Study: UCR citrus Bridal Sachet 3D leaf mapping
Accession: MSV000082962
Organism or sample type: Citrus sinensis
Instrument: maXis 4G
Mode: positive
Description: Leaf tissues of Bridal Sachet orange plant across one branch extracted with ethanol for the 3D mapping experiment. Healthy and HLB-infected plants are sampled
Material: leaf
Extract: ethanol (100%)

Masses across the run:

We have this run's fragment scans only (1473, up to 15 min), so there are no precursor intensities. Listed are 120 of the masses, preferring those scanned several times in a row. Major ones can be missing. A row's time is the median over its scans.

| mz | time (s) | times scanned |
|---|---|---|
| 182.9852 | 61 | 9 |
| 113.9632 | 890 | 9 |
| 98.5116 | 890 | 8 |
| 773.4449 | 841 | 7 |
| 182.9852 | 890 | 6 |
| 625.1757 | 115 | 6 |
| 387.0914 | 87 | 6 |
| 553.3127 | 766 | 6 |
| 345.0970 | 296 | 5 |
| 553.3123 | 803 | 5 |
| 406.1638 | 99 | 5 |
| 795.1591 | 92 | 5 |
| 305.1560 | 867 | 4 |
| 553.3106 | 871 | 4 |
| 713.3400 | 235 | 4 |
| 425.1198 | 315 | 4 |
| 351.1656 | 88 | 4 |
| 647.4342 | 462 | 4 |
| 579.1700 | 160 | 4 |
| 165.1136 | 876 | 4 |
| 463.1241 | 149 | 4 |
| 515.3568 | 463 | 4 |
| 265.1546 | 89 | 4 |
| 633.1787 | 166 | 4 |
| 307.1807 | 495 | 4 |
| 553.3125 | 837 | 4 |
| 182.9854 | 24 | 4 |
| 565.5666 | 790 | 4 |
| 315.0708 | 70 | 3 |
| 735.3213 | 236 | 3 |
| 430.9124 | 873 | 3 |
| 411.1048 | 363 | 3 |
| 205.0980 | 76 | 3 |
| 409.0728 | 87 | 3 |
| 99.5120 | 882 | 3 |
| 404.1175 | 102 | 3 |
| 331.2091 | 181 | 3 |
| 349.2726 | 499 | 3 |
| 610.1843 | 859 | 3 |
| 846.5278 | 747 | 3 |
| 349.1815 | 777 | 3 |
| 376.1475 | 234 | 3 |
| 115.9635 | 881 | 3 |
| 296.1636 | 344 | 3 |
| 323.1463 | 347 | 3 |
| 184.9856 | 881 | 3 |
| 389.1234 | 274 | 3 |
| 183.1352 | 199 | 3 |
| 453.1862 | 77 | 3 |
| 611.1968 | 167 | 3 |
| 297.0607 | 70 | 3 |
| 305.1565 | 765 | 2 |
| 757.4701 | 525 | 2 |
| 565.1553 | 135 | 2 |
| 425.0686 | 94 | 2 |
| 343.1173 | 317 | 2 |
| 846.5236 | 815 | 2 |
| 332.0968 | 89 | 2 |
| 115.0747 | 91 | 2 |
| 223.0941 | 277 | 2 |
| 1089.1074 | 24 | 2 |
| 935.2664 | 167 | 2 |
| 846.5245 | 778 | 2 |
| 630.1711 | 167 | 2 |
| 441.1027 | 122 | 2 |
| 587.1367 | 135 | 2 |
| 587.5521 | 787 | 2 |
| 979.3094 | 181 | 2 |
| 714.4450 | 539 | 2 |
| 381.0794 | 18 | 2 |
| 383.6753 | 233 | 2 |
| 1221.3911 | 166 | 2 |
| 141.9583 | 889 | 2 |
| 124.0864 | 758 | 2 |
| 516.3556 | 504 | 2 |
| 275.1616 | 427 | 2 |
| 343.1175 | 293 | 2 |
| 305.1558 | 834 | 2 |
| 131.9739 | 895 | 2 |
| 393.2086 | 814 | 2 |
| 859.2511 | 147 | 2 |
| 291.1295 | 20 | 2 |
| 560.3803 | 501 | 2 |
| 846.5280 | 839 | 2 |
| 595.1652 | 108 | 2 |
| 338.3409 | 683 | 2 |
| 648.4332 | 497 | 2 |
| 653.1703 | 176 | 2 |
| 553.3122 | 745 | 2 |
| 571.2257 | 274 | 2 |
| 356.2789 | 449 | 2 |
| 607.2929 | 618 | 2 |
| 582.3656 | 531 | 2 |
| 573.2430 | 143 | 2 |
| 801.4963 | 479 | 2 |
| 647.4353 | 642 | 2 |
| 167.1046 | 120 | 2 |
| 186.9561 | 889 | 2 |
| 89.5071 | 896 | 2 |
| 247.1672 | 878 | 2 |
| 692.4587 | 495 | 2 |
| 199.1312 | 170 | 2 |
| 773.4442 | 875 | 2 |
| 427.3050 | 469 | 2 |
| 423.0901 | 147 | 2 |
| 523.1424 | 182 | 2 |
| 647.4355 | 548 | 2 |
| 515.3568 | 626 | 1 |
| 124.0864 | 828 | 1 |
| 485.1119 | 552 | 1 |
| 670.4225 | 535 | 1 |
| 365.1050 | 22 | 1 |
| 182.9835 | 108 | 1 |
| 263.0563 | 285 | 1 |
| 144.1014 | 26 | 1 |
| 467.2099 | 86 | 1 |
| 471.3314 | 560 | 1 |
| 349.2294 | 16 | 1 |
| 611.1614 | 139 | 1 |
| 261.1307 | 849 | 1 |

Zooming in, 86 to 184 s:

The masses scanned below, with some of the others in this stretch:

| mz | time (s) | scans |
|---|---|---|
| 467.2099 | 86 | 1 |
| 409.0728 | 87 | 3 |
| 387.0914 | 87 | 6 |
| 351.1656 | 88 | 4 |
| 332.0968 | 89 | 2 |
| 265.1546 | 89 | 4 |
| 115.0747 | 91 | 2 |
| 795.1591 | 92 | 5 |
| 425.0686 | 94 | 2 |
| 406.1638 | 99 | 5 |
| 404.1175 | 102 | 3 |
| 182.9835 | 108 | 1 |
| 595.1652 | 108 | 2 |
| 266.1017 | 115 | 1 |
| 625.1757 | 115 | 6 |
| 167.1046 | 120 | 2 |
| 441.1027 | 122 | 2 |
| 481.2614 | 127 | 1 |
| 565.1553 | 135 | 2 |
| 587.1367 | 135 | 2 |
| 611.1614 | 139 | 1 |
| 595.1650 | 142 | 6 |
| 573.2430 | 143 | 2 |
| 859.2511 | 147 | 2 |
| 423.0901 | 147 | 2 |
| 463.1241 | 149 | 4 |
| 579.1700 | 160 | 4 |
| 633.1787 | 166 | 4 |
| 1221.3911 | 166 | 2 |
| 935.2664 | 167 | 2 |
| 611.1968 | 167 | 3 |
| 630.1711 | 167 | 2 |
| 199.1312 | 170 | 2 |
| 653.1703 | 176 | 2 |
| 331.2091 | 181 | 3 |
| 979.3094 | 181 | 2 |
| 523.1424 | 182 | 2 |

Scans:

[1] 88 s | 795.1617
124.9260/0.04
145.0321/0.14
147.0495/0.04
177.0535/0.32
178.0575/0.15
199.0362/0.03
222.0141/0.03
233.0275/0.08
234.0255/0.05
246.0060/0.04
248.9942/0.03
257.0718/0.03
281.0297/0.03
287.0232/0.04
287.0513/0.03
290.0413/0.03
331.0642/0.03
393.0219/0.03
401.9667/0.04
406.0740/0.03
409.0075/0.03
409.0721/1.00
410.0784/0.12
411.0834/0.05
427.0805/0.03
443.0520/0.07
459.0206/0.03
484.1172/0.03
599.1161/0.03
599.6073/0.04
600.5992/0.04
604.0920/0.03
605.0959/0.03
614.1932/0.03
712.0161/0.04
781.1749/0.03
Composition C32H36NaO22+; not identified further. Estimated probability 0.97.
Fragment ions:
  177.0535: C10H9O3+

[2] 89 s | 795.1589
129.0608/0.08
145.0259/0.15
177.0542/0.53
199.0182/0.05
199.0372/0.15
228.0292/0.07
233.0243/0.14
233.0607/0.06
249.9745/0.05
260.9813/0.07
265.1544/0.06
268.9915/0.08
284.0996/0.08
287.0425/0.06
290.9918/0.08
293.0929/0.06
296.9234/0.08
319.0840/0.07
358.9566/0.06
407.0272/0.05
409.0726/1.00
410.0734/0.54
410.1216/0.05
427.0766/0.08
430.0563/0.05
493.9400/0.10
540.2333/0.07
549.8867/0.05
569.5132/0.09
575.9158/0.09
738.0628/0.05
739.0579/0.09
Composition C32H36NaO22+; not identified further. Estimated probability 0.97.
Fragment ions:
  145.0259: C7H6NaO2+
  177.0542: C10H9O3+
  265.1544: C17H22NaO+
  319.0840: C9H19O12+

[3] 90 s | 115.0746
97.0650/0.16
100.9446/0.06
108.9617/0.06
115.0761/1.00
Ion formula probably C6H11O2+. Estimated probability 0.81.
Fragment ions:
  97.0650: C6H9O+
  115.0761: C6H11O2+ (precursor)

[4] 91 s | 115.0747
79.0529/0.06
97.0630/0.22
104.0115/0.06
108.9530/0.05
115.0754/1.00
C6H11O2+; most likely C6H10O2 as [M+H]+. No structure assigned. Estimated probability 0.92.
Fragment ions:
  79.0529: C6H7+
  97.0630: C6H9O+
  115.0754: C6H11O2+ (precursor)
Structure candidates for C6H10O2 [M+H]+, most likely first:
  Gamma-Caprolactone, CCC1CCC(=O)O1 (30%)
  5-methyl-3-methylideneoxolan-2-ol, C=C1CC(C)OC1O (3%)
  other (67%)

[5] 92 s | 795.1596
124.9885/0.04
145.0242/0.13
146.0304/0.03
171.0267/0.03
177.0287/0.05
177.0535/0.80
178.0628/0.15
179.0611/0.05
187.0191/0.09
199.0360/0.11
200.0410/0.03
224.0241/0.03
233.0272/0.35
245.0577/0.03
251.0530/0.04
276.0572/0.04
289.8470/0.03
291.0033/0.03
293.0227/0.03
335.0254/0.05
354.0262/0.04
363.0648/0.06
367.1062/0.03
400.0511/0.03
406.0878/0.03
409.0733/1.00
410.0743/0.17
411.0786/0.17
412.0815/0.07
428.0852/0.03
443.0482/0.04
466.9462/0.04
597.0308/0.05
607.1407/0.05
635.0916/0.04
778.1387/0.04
Composition C32H36NaO22+; not identified further. Estimated probability 0.97.
Fragment ions:
  145.0242: C7H6NaO2+
  177.0287: C11H6NaO+
  177.0535: C10H9O3+
  187.0191: C5H8NaO6+
  199.0360: C10H8NaO3+
  335.0254: C11H11O12+
  635.0916: C27H23O18+

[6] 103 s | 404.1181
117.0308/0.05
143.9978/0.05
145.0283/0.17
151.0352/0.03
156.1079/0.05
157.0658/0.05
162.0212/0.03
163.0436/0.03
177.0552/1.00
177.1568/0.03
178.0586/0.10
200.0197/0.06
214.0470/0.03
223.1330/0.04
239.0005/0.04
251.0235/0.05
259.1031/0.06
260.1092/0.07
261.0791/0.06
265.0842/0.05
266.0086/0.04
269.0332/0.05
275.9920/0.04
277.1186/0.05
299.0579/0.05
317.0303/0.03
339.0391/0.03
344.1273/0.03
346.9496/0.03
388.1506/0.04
Composition C16H22NO11+; not identified further. This ion alone may not settle the call. Estimated probability 0.94.
Fragment ions:
  145.0283: C9H5O2+
  157.0658: C11H9O+
  177.0552: C10H9O3+
  200.0197: C7H6NO6+
  223.1330: C13H19O3+
  261.0791: C7H17O10+
  299.0579: C9H15O11+

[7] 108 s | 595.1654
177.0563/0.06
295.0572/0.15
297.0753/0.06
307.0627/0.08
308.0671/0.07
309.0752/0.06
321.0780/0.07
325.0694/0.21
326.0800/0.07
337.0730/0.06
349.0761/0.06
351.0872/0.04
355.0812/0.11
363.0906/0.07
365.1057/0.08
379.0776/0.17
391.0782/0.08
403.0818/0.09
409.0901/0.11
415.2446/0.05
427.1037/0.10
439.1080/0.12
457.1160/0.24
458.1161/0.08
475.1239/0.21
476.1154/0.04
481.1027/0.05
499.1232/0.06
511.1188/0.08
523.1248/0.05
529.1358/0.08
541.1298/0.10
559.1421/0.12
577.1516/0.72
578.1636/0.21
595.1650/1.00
Tentative: Vicenin 2 (C27H30O15, [M+H]+), O=c1cc(-c2ccc(O)cc2)oc2c(C3OC(CO)C(O)C(O)C3O)c(O)c(C3OC(CO)C(O)C(O)C3O)c(O)c12, or a close isomer.
Fragment ions:
  295.0572: C17H11O5+
  307.0627: C11H15O10+
  309.0752: C18H13O5+
  321.0780: C12H17O10+
  325.0694: C18H13O6+
  337.0730: C12H17O11+
  349.0761: C13H17O11+
  351.0872: C20H15O6+
  355.0812: C19H15O7+
  365.1057: C14H21O11+
  403.0818: C16H19O12+
  439.1080: C16H23O14+
  457.1160: C16H25O15+
  475.1239: C23H23O11+
  499.1232: C25H23O11+
  511.1188: C26H23O11+
  523.1248: C27H23O11+
  529.1358: C26H25O12+
  541.1298: C27H25O12+
  559.1421: C27H27O13+
  577.1516: C27H29O14+
  595.1650: C27H31O15+ (precursor)

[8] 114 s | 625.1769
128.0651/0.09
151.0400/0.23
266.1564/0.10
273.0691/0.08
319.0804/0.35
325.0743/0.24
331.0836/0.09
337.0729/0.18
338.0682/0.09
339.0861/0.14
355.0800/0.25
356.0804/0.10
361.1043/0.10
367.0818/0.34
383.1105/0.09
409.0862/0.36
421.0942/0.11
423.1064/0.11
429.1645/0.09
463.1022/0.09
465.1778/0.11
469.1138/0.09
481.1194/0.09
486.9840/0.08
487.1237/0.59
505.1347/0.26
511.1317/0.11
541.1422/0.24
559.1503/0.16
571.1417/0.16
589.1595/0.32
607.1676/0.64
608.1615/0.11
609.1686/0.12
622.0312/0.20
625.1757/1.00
Composition C28H33O16+; not identified further. Estimated probability 0.98.
Fragment ions:
  319.0804: C16H15O7+
  325.0743: C11H17O11+
  331.0836: C10H19O12+
  337.0729: C12H17O11+
  339.0861: C19H15O6+
  355.0800: C19H15O7+
  367.0818: C20H15O7+
  383.1105: C21H19O7+
  421.0942: C16H21O13+
  465.1778: C23H29O10+
  469.1138: C17H25O15+
  481.1194: C18H25O15+
  505.1347: C24H25O12+
  511.1317: C19H27O16+
  571.1417: C28H27O13+
  607.1676: C28H31O15+
  625.1757: C28H33O16+ (precursor)

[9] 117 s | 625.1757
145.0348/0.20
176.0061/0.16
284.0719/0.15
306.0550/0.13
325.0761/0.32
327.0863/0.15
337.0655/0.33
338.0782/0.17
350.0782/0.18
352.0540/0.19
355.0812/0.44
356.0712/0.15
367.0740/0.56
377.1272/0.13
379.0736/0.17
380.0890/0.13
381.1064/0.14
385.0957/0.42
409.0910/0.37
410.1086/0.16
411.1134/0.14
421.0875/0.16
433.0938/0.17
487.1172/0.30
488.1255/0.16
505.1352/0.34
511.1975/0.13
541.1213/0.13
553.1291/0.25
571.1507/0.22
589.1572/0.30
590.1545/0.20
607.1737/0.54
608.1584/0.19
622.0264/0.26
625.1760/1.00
Composition C28H33O16+; not identified further. Estimated probability 0.99.
Fragment ions:
  325.0761: C11H17O11+
  327.0863: C18H15O6+
  355.0812: C19H15O7+
  367.0740: C9H19O15+
  377.1272: C12H25O13+
  379.0736: C10H19O15+
  385.0957: C13H21O13+
  411.1134: C15H23O13+
  433.0938: C17H21O13+
  487.1172: C24H23O11+
  505.1352: C24H25O12+
  541.1213: C23H25O15+
  553.1291: C28H25O12+
  589.1572: C28H29O14+
  625.1760: C28H33O16+ (precursor)

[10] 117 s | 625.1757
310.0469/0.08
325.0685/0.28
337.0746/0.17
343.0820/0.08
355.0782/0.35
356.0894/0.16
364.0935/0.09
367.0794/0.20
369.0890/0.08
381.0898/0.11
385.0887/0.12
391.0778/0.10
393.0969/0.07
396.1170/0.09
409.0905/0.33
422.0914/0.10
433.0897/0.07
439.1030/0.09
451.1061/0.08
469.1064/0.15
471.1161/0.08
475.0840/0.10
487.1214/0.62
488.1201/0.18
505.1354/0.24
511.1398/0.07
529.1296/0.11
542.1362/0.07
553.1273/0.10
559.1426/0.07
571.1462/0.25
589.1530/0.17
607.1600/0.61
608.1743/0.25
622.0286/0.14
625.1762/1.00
Composition C28H33O16+; not identified further. Estimated probability 1.00.
Fragment ions:
  325.0685: C18H13O6+
  337.0746: C12H17O11+
  343.0820: C18H15O7+
  355.0782: C19H15O7+
  367.0794: C20H15O7+
  369.0890: C9H21O15+
  381.0898: C10H21O15+
  385.0887: C20H17O8+
  439.1030: C16H23O14+
  451.1061: C17H23O14+
  471.1161: C20H23O13+
  475.0840: C22H19O12+
  487.1214: C24H23O11+
  505.1354: C24H25O12+
  511.1398: C23H27O13+
  529.1296: C26H25O12+
  553.1273: C28H25O12+
  559.1426: C27H27O13+
  571.1462: C28H27O13+
  589.1530: C28H29O14+
  607.1600: C28H31O15+
  625.1762: C28H33O16+ (precursor)

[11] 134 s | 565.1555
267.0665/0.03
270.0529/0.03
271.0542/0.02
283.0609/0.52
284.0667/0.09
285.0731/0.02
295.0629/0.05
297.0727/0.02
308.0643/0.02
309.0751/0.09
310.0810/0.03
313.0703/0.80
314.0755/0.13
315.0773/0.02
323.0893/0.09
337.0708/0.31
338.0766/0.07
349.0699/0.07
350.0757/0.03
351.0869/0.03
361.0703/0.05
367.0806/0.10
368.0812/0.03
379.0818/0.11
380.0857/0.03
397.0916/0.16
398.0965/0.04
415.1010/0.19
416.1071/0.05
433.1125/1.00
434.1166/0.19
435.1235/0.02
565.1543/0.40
Composition C26H29O14+; not identified further. Estimated probability 1.00.
Fragment ions:
  283.0609: C16H11O5+
  295.0629: C10H15O10+
  309.0751: C18H13O5+
  313.0703: C17H13O6+
  323.0893: C19H15O5+
  337.0708: C19H13O6+
  367.0806: C20H15O7+
  397.0916: C21H17O8+
  415.1010: C21H19O9+
  433.1125: C21H21O10+
  565.1543: C26H29O14+ (precursor)

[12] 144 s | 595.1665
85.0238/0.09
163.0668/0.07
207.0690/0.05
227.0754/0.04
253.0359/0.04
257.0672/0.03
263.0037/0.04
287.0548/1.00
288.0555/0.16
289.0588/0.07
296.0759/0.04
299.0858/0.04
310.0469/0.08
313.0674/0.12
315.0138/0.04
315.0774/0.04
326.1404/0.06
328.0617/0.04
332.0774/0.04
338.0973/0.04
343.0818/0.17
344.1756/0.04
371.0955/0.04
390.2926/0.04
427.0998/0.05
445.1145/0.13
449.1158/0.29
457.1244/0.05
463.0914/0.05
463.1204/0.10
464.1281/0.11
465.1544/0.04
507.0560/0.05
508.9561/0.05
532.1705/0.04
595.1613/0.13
Composition C27H31O15+; not identified further. Estimated probability 0.99. Class: Flavonoids.
Fragment ions:
  263.0037: C8H7O10+
  287.0548: C15H11O6+
  313.0674: C17H13O6+
  343.0818: C18H15O7+
  371.0955: C16H19O10+
  427.0998: C22H19O9+
  463.1204: C22H23O11+
  595.1613: C27H31O15+ (precursor)

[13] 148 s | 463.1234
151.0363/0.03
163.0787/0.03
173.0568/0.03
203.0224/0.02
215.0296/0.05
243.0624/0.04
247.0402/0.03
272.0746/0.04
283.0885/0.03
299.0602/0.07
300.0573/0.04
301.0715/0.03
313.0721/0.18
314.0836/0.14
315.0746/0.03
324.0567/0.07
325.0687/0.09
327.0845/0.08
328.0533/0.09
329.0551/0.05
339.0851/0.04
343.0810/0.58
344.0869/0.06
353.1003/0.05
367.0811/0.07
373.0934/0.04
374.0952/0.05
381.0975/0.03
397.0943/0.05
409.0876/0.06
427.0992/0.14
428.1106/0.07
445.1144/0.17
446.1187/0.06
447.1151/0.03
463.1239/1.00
Composition C22H23O11+; not identified further. Estimated probability 1.00.
Fragment ions:
  243.0624: C14H11O4+
  299.0602: C9H15O11+
  301.0715: C16H13O6+
  313.0721: C17H13O6+
  325.0687: C18H13O6+
  327.0845: C18H15O6+
  339.0851: C19H15O6+
  343.0810: C18H15O7+
  353.1003: C20H17O6+
  367.0811: C20H15O7+
  373.0934: C19H17O8+
  381.0975: C21H17O7+
  409.0876: C22H17O8+
  427.0992: C22H19O9+
  445.1144: C22H21O10+
  463.1239: C22H23O11+ (precursor)

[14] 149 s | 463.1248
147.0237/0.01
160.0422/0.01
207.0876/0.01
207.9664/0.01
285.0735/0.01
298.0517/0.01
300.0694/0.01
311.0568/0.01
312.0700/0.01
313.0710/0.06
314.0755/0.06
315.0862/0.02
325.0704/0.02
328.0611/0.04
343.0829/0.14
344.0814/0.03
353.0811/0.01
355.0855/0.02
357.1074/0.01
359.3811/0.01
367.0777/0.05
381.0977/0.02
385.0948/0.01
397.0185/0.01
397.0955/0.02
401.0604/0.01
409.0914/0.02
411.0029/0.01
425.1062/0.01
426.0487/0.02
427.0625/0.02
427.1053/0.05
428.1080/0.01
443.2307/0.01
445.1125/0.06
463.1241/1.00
Composition C22H23O11+; not identified further. Estimated probability 0.99.
Fragment ions:
  285.0735: C16H13O5+
  313.0710: C17H13O6+
  315.0862: C17H15O6+
  325.0704: C18H13O6+
  343.0829: C18H15O7+
  367.0777: C20H15O7+
  381.0977: C21H17O7+
  409.0914: C22H17O8+
  425.1062: C19H21O11+
  445.1125: C22H21O10+
  463.1241: C22H23O11+ (precursor)

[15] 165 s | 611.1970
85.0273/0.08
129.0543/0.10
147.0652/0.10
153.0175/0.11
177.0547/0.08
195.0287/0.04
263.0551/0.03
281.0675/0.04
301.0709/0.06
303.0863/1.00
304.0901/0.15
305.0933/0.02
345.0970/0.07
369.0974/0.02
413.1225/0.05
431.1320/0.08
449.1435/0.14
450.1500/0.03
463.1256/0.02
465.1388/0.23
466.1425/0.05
[M+H]+ of Hesperidin (C28H34O15); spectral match. COc1ccc(C2CC(=O)c3c(O)cc(OC4OC(COC5OC(C)C(O)C(O)C5O)C(O)C(O)C4O)cc3O2)cc1O Regioisomers cannot be ruled out by MS2.
Fragment ions:
  85.0273: C4H5O2+
  129.0543: C6H9O3+
  147.0652: C6H11O4+
  153.0175: C7H5O4+
  177.0547: C10H9O3+
  195.0287: C9H7O5+
  263.0551: C13H11O6+
  303.0863: C16H15O6+
  345.0970: C18H17O7+
  369.0974: C20H17O7+
  413.1225: C22H21O8+
  431.1320: C22H23O9+
  449.1435: C22H25O10+
  465.1388: C22H25O11+

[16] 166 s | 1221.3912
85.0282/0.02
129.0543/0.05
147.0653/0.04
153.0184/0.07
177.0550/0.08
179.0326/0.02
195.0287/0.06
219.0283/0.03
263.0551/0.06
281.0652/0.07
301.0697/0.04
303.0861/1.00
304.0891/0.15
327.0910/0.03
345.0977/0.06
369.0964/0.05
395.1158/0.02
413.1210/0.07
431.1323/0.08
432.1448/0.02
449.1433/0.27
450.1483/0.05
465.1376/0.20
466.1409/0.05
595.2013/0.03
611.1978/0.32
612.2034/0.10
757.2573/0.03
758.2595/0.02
Comes out with scan 15, and together they fit one molecule, C28H34O15, as [M+H]+ there and [2M+H]+ here. That would make the ion C56H69O30+.
Fragment ions:
  129.0543: C6H9O3+
  147.0653: C6H11O4+
  153.0184: C7H5O4+
  177.0550: C10H9O3+
  195.0287: C9H7O5+
  263.0551: C13H11O6+
  281.0652: C13H13O7+
  303.0861: C16H15O6+
  345.0977: C18H17O7+
  369.0964: C20H17O7+
  413.1210: C22H21O8+
  431.1323: C22H23O9+
  449.1433: C22H25O10+
  465.1376: C22H25O11+

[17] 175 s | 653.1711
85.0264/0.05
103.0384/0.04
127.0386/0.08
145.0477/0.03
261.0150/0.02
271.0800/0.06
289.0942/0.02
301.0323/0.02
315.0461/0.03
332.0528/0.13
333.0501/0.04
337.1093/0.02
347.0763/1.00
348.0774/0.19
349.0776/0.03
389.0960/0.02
Composition C29H33O17+; not identified further. Estimated probability 1.00.
Fragment ions:
  103.0384: C4H7O3+
  127.0386: C6H7O3+
  271.0800: C12H15O7+
  347.0763: C17H15O8+

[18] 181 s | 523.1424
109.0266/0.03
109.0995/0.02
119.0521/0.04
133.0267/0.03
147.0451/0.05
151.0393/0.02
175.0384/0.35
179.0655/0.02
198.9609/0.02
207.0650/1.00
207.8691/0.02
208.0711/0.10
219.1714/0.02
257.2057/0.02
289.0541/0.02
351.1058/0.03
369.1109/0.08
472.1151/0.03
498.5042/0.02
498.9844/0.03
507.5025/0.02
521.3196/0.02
C24H27O13+; most likely C24H26O13 as [M+H]+. No structure assigned. Estimated probability 0.95.
Fragment ions:
  175.0384: C10H7O3+
  207.0650: C11H11O4+

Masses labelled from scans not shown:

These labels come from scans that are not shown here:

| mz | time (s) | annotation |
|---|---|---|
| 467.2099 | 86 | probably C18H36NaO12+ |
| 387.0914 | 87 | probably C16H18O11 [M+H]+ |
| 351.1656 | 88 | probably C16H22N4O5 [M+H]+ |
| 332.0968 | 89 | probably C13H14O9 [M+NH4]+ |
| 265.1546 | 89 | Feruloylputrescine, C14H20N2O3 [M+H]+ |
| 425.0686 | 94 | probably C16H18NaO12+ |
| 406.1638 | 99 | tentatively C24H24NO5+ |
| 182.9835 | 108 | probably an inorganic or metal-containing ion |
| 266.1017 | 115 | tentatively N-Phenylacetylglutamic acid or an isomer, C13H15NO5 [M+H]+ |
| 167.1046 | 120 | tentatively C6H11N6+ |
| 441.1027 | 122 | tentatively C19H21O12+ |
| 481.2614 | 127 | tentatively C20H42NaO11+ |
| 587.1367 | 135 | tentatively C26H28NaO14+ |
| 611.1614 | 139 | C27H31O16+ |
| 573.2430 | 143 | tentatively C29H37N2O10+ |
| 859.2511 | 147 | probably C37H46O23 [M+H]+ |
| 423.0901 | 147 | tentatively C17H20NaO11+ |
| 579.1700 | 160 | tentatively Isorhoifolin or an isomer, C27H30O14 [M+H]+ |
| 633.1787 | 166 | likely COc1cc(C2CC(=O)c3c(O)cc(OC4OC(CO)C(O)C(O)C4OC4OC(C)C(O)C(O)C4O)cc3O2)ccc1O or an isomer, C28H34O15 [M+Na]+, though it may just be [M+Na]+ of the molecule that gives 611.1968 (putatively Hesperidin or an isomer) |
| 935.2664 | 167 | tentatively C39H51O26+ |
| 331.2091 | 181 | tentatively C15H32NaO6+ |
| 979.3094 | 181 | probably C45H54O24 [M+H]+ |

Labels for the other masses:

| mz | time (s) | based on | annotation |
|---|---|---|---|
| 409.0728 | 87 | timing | probably [M+Na]+ of the molecule that gives 387.0914 (C16H18O11) |
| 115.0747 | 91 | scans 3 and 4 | probably C6H10O2 [M+H]+ |
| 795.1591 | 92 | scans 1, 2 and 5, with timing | probably [2M+Na]+ of the molecule that gives 387.0914 (C16H18O11) |
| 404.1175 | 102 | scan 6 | probably C16H22NO11+ |
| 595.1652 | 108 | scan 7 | tentatively Vicenin 2 or an isomer, C27H30O15 [M+H]+ |
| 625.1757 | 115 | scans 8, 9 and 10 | C28H33O16+ |
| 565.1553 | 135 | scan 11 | C26H29O14+ |
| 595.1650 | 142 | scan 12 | C27H31O15+ |
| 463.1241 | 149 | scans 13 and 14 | C22H23O11+ |
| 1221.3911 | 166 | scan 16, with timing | probably [2M+H]+ of the molecule that gives 611.1968 (putatively Hesperidin or an isomer) |
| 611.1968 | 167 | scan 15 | putatively Hesperidin or an isomer, C28H34O15 [M+H]+ |
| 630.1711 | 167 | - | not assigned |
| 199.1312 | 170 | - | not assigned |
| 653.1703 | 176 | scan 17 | C29H33O17+ |
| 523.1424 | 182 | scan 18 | probably C24H26O13 [M+H]+ |

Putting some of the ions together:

- At 87 s, 3 masses probably come from one molecule, C16H18O11: 387.0914 [M+H]+, 409.0728 [M+Na]+ and 795.1591 [2M+Na]+.
- At 167 s, 2 masses probably come from one molecule, putatively Hesperidin or an isomer (C28H34O15): 611.1968 [M+H]+ and 1221.3911 [2M+H]+.